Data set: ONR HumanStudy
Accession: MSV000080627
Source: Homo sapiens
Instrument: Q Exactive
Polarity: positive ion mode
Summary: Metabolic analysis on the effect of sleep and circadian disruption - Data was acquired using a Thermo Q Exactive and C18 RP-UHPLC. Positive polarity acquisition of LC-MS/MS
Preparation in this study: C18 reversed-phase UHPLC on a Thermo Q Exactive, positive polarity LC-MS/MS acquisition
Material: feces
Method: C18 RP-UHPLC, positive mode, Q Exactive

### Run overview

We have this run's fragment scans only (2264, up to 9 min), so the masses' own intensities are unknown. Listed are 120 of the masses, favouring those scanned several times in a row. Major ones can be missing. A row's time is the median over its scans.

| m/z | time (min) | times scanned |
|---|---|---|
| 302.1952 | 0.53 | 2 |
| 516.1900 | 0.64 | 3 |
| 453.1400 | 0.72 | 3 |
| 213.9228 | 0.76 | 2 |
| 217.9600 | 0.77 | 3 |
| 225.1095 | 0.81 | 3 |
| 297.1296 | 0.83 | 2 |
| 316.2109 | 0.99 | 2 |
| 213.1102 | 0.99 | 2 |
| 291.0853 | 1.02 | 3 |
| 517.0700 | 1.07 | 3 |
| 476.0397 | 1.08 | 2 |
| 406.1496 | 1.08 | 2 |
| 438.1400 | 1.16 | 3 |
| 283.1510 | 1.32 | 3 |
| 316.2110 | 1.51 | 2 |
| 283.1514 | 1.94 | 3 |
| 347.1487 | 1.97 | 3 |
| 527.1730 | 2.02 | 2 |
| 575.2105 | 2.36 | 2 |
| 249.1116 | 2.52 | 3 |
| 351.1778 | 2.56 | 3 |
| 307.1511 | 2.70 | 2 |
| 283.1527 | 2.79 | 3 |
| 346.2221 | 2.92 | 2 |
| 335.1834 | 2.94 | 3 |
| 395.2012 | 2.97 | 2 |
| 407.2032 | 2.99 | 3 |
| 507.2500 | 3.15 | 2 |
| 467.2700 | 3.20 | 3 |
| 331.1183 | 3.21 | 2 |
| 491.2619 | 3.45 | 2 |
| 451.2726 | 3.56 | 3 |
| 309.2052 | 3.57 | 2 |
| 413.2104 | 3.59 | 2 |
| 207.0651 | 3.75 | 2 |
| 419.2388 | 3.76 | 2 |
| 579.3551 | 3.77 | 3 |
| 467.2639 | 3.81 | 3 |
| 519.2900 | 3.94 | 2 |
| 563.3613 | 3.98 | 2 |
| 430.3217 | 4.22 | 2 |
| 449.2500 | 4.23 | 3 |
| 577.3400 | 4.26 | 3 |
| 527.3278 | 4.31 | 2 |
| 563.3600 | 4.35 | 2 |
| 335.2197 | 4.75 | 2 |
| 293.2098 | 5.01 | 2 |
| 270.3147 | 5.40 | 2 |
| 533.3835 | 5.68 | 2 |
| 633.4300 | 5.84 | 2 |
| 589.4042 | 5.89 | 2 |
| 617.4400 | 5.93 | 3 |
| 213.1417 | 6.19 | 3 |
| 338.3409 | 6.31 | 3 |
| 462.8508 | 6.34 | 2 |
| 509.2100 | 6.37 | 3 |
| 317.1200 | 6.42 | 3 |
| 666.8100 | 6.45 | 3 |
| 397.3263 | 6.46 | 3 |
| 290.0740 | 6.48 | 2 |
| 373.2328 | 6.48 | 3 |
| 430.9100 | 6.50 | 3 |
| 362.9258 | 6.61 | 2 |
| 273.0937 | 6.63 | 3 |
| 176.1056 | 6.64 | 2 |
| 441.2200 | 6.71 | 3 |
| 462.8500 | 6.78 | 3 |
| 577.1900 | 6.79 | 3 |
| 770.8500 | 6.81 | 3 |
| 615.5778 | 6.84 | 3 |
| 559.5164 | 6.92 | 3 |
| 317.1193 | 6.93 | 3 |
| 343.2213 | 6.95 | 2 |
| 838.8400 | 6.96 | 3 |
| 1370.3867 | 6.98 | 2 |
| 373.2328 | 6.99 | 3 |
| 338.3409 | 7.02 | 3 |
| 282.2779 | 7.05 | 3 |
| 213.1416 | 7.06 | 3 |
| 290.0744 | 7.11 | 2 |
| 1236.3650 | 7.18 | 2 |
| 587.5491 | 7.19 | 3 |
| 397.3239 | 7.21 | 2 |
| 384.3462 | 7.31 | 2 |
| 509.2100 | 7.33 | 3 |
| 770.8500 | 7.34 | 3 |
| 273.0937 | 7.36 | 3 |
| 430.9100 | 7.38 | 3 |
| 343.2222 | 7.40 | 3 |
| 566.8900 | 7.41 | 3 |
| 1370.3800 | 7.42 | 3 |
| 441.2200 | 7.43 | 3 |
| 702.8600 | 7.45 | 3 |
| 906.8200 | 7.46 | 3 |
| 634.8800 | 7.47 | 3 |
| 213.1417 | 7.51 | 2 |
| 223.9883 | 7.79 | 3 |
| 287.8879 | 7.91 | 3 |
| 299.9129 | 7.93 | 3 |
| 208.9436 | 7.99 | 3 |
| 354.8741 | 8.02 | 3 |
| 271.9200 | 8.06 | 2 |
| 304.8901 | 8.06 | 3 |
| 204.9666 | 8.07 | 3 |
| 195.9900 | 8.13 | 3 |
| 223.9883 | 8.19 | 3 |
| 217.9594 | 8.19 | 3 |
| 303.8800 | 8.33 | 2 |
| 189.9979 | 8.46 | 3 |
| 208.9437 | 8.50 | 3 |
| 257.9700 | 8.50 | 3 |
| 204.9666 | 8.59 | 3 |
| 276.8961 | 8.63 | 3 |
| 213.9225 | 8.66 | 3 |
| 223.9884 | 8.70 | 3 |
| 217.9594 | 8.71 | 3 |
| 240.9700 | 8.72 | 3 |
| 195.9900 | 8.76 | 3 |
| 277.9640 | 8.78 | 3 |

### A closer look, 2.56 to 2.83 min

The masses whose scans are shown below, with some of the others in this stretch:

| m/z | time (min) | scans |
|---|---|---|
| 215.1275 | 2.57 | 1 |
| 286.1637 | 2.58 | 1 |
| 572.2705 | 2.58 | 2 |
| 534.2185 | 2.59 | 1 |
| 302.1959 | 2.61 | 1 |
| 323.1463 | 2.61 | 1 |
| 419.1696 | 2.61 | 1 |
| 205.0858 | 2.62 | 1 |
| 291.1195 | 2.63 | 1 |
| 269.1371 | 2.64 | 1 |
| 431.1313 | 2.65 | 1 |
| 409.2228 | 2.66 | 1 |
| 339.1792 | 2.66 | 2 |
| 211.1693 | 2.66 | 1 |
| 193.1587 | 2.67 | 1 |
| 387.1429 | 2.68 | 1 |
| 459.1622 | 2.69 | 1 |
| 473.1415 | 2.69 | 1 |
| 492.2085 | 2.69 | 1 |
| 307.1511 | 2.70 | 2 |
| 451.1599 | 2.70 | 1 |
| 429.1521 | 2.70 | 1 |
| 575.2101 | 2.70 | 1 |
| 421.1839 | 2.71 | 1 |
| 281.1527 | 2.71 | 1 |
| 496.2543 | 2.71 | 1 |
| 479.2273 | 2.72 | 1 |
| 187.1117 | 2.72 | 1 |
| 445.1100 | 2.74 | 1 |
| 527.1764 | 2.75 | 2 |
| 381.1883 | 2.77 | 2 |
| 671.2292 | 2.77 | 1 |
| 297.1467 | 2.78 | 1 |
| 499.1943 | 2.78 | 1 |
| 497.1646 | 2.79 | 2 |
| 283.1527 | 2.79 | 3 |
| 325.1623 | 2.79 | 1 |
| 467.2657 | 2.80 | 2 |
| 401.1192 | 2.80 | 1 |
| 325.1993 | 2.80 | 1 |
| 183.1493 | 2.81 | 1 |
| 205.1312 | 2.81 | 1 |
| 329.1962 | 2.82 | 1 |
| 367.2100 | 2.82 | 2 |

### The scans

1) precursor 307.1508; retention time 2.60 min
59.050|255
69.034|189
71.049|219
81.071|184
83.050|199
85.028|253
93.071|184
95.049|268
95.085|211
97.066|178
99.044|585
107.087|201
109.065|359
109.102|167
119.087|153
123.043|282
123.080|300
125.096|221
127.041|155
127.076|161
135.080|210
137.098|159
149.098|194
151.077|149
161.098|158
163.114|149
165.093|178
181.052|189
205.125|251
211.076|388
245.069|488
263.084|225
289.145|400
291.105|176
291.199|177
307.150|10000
C15H24NaO5+; most likely C15H24O5 as [M+Na]+. No structure assigned.
Annotated peaks:
  59.050 C3H7O+
  69.034 C4H5O+
  71.049 C4H7O+
  81.071 C6H9+
  83.050 C5H7O+
  85.028 C4H5O2+
  93.071 C7H9+
  95.049 C6H7O+
  95.085 C7H11+
  97.066 C6H9O+
  99.044 C5H7O2+
  107.087 C8H11+
  109.065 C7H9O+
  109.102 C8H13+
  119.087 C9H11+
  127.041 C6H7O3+
  127.076 C7H11O2+
  135.080 C9H11O+
  165.093 C10H13O2+
  307.150 C15H24NaO5+ (precursor)

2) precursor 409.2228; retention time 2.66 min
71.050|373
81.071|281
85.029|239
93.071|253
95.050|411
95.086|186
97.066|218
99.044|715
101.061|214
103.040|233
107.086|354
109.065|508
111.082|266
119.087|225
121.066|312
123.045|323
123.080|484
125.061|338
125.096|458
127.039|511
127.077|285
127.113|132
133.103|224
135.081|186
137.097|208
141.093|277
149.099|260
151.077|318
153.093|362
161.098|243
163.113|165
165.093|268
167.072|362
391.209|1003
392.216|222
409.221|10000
C20H34NaO7+; most likely C20H34O7 as [M+Na]+. No structure assigned.
Annotated peaks:
  71.050 C4H7O+
  81.071 C6H9+
  85.029 C4H5O2+
  93.071 C7H9+
  95.050 C6H7O+
  95.086 C7H11+
  97.066 C6H9O+
  99.044 C5H7O2+
  101.061 C5H9O2+
  103.040 C4H7O3+
  107.086 C8H11+
  109.065 C7H9O+
  111.082 C7H11O+
  119.087 C9H11+
  121.066 C8H9O+
  123.045 C7H7O2+
  125.061 C7H9O2+
  127.039 C6H7O3+
  127.077 C7H11O2+
  127.113 C8H15O+
  133.103 C10H13+
  135.081 C9H11O+
  137.097 C9H13O+
  161.098 C11H13O+
  163.113 C11H15O+
  391.209 C20H32NaO6+ (H2O lost)
  409.221 C20H34NaO7+ (precursor)

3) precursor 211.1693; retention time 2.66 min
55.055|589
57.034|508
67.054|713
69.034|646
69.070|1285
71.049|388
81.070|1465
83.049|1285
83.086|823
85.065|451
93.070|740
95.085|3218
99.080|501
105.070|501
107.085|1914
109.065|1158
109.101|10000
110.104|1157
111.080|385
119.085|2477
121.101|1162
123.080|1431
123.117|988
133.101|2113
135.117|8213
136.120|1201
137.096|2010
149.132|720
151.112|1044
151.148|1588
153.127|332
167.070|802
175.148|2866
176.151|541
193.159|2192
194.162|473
C13H23O2+; most likely C13H22O2 as [M+H]+. No structure assigned.
Annotated peaks:
  55.055 C4H7+
  57.034 C3H5O+
  67.054 C5H7+
  69.034 C4H5O+
  69.070 C5H9+
  81.070 C6H9+
  83.049 C5H7O+
  83.086 C6H11+
  85.065 C5H9O+
  93.070 C7H9+
  95.085 C7H11+
  99.080 C6H11O+
  105.070 C8H9+
  107.085 C8H11+
  109.065 C7H9O+
  109.101 C8H13+
  121.101 C9H13+ (C4H10O2 lost)
  123.117 C9H15+ (C4H8O2 lost)
  133.101 C10H13+
  135.117 C10H15+ (C3H8O2 lost)
  137.096 C9H13O+ (C4H10O lost)
  149.132 C11H17+ (C2H6O2 lost)
  151.112 C10H15O+ (C3H8O lost)
  151.148 C11H19+ (C2H4O2 lost)
  175.148 C13H19+ (2 H2O lost)
  193.159 C13H21O+ (H2O lost)

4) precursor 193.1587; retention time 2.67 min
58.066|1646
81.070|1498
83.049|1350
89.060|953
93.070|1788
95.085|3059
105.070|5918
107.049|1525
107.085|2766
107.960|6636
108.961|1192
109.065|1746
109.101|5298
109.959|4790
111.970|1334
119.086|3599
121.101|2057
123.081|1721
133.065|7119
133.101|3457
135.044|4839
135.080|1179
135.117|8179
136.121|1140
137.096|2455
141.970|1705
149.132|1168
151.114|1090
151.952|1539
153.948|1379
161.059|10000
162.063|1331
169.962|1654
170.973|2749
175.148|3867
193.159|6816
Elutes with scan 3, and the two masses fit one molecule, C13H22O2, as [M+H]+ there and [M+H-H2O]+ here. The ion is then C13H21O+.
Annotated peaks:
  81.070 C6H9+
  83.049 C5H7O+
  93.070 C7H9+
  95.085 C7H11+ (C6H10O lost)
  105.070 C8H9+ (C5H12O lost)
  107.049 C7H7O+ (C6H14 lost)
  107.085 C8H11+ (C5H10O lost)
  109.065 C7H9O+ (C6H12 lost)
  109.101 C8H13+ (C5H8O lost)
  119.086 C9H11+ (C4H10O lost)
  121.101 C9H13+ (C4H8O lost)
  133.101 C10H13+ (C3H8O lost)
  135.080 C9H11O+ (C4H10 lost)
  135.117 C10H15+ (C3H6O lost)
  137.096 C9H13O+ (C4H8 lost)
  149.132 C11H17+ (C2H4O lost)
  175.148 C13H19+ (H2O lost)
  193.159 C13H21O+ (precursor)

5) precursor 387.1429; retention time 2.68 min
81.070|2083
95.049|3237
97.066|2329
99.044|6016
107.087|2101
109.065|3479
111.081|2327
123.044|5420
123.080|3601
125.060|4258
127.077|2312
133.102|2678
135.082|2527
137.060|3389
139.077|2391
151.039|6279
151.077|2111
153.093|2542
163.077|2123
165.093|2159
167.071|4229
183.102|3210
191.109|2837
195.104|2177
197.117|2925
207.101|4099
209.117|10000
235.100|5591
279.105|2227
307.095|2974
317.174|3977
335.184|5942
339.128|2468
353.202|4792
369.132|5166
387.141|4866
Ranked ion formulas (unconfirmed): C16H28NaO7S+ 0.14. Precursor loses H2O to 369.132. Fragments with one fitting formula: 127.077 C7H11O2+, 107.087 C8H11+, 81.070 C6H9+.

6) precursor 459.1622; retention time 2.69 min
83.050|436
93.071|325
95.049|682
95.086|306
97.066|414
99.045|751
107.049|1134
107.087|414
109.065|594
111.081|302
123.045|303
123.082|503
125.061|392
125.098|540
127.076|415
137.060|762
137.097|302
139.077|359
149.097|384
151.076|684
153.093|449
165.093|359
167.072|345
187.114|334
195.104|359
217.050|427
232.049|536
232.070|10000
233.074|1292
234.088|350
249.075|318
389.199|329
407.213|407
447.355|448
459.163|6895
C22H28NaO9+; most likely C22H28O9 as [M+Na]+. No structure assigned.
Annotated peaks:
  83.050 C5H7O+
  95.049 C6H7O+
  97.066 C6H9O+
  99.045 C5H7O2+
  107.049 C7H7O+
  107.087 C8H11+
  109.065 C7H9O+
  127.076 C7H11O2+
  137.060 C8H9O2+
  151.076 C9H11O2+
  217.050 C12H9O4+
  459.163 C22H28NaO9+ (precursor)
Chance of each structure for C22H28O9 [M+Na]+:
  COc1cc(C(O)C(CO)Oc2c(OC)cc(C=CCO)cc2OC)cc(OC)c1O, p=0.44
  not listed, p=0.56

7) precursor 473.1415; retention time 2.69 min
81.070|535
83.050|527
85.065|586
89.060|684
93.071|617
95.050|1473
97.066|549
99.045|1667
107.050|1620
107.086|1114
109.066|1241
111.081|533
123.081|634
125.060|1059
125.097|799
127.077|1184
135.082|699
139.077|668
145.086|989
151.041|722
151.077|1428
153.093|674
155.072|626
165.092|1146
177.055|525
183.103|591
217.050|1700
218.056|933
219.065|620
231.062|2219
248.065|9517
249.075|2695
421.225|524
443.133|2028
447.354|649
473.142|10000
Composition C22H26NaO10+; not identified further.
Annotated peaks:
  81.070 C6H9+
  83.050 C5H7O+
  85.065 C5H9O+
  89.060 C4H9O2+
  93.071 C7H9+
  95.050 C6H7O+
  97.066 C6H9O+
  99.045 C5H7O2+
  107.050 C7H7O+
  107.086 C8H11+
  109.066 C7H9O+
  111.081 C7H11O+
  125.060 C7H9O2+
  127.077 C7H11O2+
  135.082 C9H11O+
  139.077 C8H11O2+
  145.086 C7H13O3+
  151.041 C8H7O3+
  153.093 C9H13O2+
  165.092 C10H13O2+
  177.055 C10H9O3+
  183.103 C10H15O3+
  217.050 C12H9O4+
  219.065 C12H11O4+
  231.062 C11H12NaO4+
  443.133 C21H24NaO9+ (CH2O lost)
  473.142 C22H26NaO10+ (precursor)

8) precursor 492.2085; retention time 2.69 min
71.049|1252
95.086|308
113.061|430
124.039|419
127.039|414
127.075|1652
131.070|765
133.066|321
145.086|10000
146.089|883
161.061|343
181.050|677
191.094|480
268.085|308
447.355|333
C21H34NO12+; most likely C21H30O12 as [M+NH4]+. No structure assigned. This scan alone may not settle the call.
Annotated peaks:
  71.049 C4H7O+
  113.061 C6H9O2+
  127.039 C6H7O3+
  127.075 C7H11O2+
  131.070 C6H11O3+
  145.086 C7H13O3+
  181.050 C9H9O4+

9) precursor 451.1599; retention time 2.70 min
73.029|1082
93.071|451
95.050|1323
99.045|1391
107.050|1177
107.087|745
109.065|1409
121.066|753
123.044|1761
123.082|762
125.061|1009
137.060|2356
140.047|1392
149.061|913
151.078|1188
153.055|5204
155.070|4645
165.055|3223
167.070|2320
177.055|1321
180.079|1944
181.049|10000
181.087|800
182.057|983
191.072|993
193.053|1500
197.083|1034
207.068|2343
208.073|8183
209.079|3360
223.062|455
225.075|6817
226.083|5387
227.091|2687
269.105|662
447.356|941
Composition C22H27O10+; not identified further. Likely class: Organooxygen compounds.
Annotated peaks:
  73.029 C3H5O2+
  93.071 C7H9+
  95.050 C6H7O+
  99.045 C5H7O2+
  107.050 C7H7O+
  107.087 C8H11+
  109.065 C7H9O+
  121.066 C8H9O+
  123.044 C7H7O2+
  125.061 C7H9O2+
  137.060 C8H9O2+
  149.061 C9H9O2+
  153.055 C8H9O3+
  155.070 C8H11O3+
  165.055 C9H9O3+
  167.070 C9H11O3+
  177.055 C10H9O3+
  181.049 C9H9O4+
  181.087 C10H13O3+
  209.079 C11H13O4+
  225.075 C11H13O5+
  227.091 C11H15O5+
  269.105 C13H17O6+

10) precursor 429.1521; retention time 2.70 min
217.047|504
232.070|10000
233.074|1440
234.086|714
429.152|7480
C21H26NaO8+; most likely C21H26O8 as [M+Na]+. No structure assigned.
Annotated peaks:
  217.047 C10H10NaO4+
  429.152 C21H26NaO8+ (precursor)
Chance of each structure for C21H26O8 [M+Na]+:
  COc1cc(C(O)C(CO)Oc2c(OC)cc(C=CCO)cc2OC)ccc1O, p=0.16
  not listed, p=0.84

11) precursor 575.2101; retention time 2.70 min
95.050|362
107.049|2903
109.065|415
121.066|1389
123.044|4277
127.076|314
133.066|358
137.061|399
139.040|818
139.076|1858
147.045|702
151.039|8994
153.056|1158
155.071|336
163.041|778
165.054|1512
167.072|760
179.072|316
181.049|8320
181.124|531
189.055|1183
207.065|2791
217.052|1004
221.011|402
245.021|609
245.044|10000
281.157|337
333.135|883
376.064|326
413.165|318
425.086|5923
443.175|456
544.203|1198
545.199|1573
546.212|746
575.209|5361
Ion formula probably C27H36NaO12+.
Annotated peaks:
  107.049 C7H7O+
  109.065 C7H9O+
  121.066 C8H9O+
  123.044 C7H7O2+
  139.040 C7H7O3+
  139.076 C8H11O2+
  147.045 C9H7O2+
  151.039 C8H7O3+
  165.054 C9H9O3+
  167.072 C9H11O3+
  181.049 C9H9O4+
  181.124 C11H17O2+
  189.055 C11H9O3+
  207.065 C11H11O4+
  333.135 C18H21O6+
  443.175 C24H27O8+
  545.199 C26H34NaO11+ (CH2O lost)
  575.209 C27H36NaO12+ (precursor)

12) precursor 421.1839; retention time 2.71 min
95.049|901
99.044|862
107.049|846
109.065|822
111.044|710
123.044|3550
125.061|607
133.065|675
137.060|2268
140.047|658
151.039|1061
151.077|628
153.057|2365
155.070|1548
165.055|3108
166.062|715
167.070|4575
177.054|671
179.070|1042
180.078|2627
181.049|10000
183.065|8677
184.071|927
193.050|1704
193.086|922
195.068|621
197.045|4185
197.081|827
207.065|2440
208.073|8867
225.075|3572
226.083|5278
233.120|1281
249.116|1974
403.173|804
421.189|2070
C22H29O8+; most likely C22H28O8 as [M+H]+. No structure assigned. This scan alone may not settle the call.
Annotated peaks:
  95.049 C6H7O+
  99.044 C5H7O2+
  107.049 C7H7O+
  109.065 C7H9O+
  111.044 C6H7O2+
  123.044 C7H7O2+
  125.061 C7H9O2+
  133.065 C9H9O+
  137.060 C8H9O2+
  151.039 C8H7O3+
  155.070 C8H11O3+
  165.055 C9H9O3+
  167.070 C9H11O3+
  177.054 C10H9O3+
  179.070 C10H11O3+
  181.049 C9H9O4+
  183.065 C9H11O4+
  193.050 C10H9O4+
  193.086 C11H13O3+
  197.045 C9H9O5+
  197.081 C10H13O4+
  207.065 C11H11O4+
  225.075 C11H13O5+
  403.173 C22H27O7+ (H2O lost)
  421.189 C22H29O8+ (precursor)

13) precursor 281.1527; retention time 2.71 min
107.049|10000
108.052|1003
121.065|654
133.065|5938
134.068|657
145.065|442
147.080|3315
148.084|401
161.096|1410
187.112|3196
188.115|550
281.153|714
Composition C19H21O2+; not identified further.
Annotated peaks:
  107.049 C7H7O+
  121.065 C8H9O+
  133.065 C9H9O+
  145.065 C10H9O+
  147.080 C10H11O+
  161.096 C11H13O+
  187.112 C13H15O+ (C6H6O lost)
  281.153 C19H21O2+ (precursor)

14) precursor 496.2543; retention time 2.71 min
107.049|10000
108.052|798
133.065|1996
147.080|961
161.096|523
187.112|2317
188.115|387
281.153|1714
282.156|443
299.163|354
[M+NH4]+ of C25H34O9; a weak lead is OCC1OC(OC(CCc2ccc(O)cc2)CC(O)CCc2ccc(O)cc2)C(O)C(O)C1O or something close to it.
Annotated peaks:
  107.049 C7H7O+
  133.065 C9H9O+
  147.080 C10H11O+
  161.096 C11H13O+
  187.112 C13H15O+

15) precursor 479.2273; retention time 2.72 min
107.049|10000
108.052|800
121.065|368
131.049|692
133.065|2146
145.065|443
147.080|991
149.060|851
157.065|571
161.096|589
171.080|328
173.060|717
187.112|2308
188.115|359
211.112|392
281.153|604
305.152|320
Elutes with scan 14, and together they fit one molecule, C25H34O9, as [M+NH4]+ there and [M+H]+ here. [M+H]+ of C25H34O9; a weak lead is OCC1OC(OC(CCc2ccc(O)cc2)CC(O)CCc2ccc(O)cc2)C(O)C(O)C1O or something close to it.
Annotated peaks:
  107.049 C7H7O+
  131.049 C9H7O+
  133.065 C9H9O+
  145.065 C10H9O+
  147.080 C10H11O+
  149.060 C9H9O2+
  157.065 C11H9O+
  161.096 C11H13O+
  173.060 C11H9O2+
  187.112 C13H15O+
  281.153 C19H21O2+

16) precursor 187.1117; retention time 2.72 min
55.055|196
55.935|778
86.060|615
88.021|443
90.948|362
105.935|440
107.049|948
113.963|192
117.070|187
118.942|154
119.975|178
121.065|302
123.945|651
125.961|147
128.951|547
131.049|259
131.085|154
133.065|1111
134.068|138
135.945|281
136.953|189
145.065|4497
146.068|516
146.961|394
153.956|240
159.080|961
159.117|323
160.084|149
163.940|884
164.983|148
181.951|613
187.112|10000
Composition C13H15O+; not identified further.
Annotated peaks:
  55.055 C4H7+
  107.049 C7H7O+ (C6H8 lost)
  117.070 C9H9+ (C4H6O lost)
  121.065 C8H9O+ (C5H6 lost)
  131.049 C9H7O+ (C4H8 lost)
  133.065 C9H9O+ (C4H6 lost)
  145.065 C10H9O+ (C3H6 lost)
  159.080 C11H11O+ (C2H4 lost)
  159.117 C12H15+ (CO lost)
  187.112 C13H15O+ (precursor)

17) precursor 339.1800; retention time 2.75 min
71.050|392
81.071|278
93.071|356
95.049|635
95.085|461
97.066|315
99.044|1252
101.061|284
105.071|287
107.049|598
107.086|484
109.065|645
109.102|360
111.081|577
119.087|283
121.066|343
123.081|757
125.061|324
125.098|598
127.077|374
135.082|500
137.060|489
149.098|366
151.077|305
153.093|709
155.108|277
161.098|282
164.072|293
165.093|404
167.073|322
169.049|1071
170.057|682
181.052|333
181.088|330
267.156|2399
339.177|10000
Fragments with one fitting formula: 155.108 C9H15O2+, 127.077 C7H11O2+, 125.061 C7H9O2+, 109.102 C8H13+, 93.071 C7H9+, 81.071 C6H9+.

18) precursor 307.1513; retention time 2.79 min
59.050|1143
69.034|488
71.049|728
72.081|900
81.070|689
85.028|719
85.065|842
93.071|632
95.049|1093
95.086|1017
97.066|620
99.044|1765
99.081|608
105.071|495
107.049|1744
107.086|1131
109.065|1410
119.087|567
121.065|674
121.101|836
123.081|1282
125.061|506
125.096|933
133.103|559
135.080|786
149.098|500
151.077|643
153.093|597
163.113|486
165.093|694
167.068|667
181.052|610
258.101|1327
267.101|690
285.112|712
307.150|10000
Composition C17H23O5+; not identified further. Possibly formed in the source.
Annotated peaks:
  59.050 C3H7O+
  69.034 C4H5O+
  71.049 C4H7O+
  81.070 C6H9+
  85.028 C4H5O2+
  85.065 C5H9O+
  93.071 C7H9+
  95.049 C6H7O+
  95.086 C7H11+
  97.066 C6H9O+
  99.044 C5H7O2+
  99.081 C6H11O+
  105.071 C8H9+
  107.049 C7H7O+
  107.086 C8H11+
  109.065 C7H9O+
  119.087 C9H11+
  121.065 C8H9O+
  121.101 C9H13+
  125.061 C7H9O2+
  135.080 C9H11O+
  151.077 C9H11O2+
  163.113 C11H15O+
  167.068 C9H11O3+
  307.150 C17H23O5+ (precursor)

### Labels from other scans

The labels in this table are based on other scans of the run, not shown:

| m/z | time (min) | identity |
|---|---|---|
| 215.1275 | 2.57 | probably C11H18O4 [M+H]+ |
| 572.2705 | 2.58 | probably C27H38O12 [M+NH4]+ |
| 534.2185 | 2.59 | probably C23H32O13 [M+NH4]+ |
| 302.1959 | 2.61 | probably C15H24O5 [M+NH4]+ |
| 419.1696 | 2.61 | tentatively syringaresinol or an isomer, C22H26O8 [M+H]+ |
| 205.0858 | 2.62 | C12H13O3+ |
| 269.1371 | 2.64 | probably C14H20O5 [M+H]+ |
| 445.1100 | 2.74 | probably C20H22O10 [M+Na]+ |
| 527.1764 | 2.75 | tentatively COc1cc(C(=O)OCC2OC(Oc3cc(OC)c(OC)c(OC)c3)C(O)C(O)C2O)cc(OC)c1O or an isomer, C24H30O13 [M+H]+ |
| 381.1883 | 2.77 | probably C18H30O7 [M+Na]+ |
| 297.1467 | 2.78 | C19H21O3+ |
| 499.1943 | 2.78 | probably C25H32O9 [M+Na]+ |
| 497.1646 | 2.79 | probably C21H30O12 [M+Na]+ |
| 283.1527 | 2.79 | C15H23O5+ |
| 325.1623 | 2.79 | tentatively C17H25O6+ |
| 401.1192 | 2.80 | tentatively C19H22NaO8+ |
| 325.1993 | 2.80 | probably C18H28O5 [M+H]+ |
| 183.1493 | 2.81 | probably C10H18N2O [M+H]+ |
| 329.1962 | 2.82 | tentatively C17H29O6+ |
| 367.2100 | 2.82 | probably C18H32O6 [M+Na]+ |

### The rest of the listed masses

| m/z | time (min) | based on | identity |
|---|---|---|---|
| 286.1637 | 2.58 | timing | probably [M+NH4]+ of the molecule that gives 269.1371 (C14H20O5) |
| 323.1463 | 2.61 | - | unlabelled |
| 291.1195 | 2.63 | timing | probably [M+Na]+ of the molecule that gives 269.1371 (C14H20O5) |
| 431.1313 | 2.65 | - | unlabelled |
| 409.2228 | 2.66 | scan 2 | probably C20H34O7 [M+Na]+ |
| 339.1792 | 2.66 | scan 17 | unlabelled |
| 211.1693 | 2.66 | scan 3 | probably C13H22O2 [M+H]+ |
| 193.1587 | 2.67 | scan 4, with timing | probably [M+H-H2O]+ of the molecule that gives 211.1693 (C13H22O2) |
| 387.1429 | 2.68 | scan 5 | unlabelled |
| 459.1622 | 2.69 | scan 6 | probably C22H28O9 [M+Na]+ |
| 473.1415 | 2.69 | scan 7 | C22H26NaO10+ |
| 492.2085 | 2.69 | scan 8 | probably C21H30O12 [M+NH4]+ |
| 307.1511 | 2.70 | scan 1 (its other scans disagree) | probably C15H24O5 [M+Na]+ |
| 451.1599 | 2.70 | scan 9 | C22H27O10+ |
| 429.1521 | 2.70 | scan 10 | probably C21H26O8 [M+Na]+ |
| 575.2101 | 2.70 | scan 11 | tentatively C27H36NaO12+ |
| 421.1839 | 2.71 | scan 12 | probably C22H28O8 [M+H]+ |
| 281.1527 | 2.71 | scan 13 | C19H21O2+ |
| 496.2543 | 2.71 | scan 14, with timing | probably [M+NH4]+ of the molecule that gives 479.2273 (C25H34O9) |
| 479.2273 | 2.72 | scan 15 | tentatively OCC1OC(OC(CCc2ccc(O)cc2)CC(O)CCc2ccc(O)cc2)C(O)C(O)C1O or an isomer, C25H34O9 [M+H]+ |
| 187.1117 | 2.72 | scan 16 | C13H15O+ |
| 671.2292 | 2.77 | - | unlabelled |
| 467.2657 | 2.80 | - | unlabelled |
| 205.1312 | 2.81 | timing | probably [M+Na]+ of the molecule that gives 183.1493 (C10H18N2O) |

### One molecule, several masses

- At 2.64 min, 3 masses probably come from one molecule, C14H20O5: 269.1371 [M+H]+, 291.1195 [M+Na]+ and 286.1637 [M+NH4]+.
- At 2.66 min, 2 masses probably come from one molecule, C13H22O2: 211.1693 [M+H]+ and 193.1587 [M+H-H2O]+.
- At 2.72 min, 2 masses probably come from one molecule, tentatively OCC1OC(OC(CCc2ccc(O)cc2)CC(O)CCc2ccc(O)cc2)C(O)C(O)C1O or an isomer (C25H34O9): 479.2273 [M+H]+ and 496.2543 [M+NH4]+.
- At 2.81 min, 2 masses probably come from one molecule, C10H18N2O: 183.1493 [M+H]+ and 205.1312 [M+Na]+.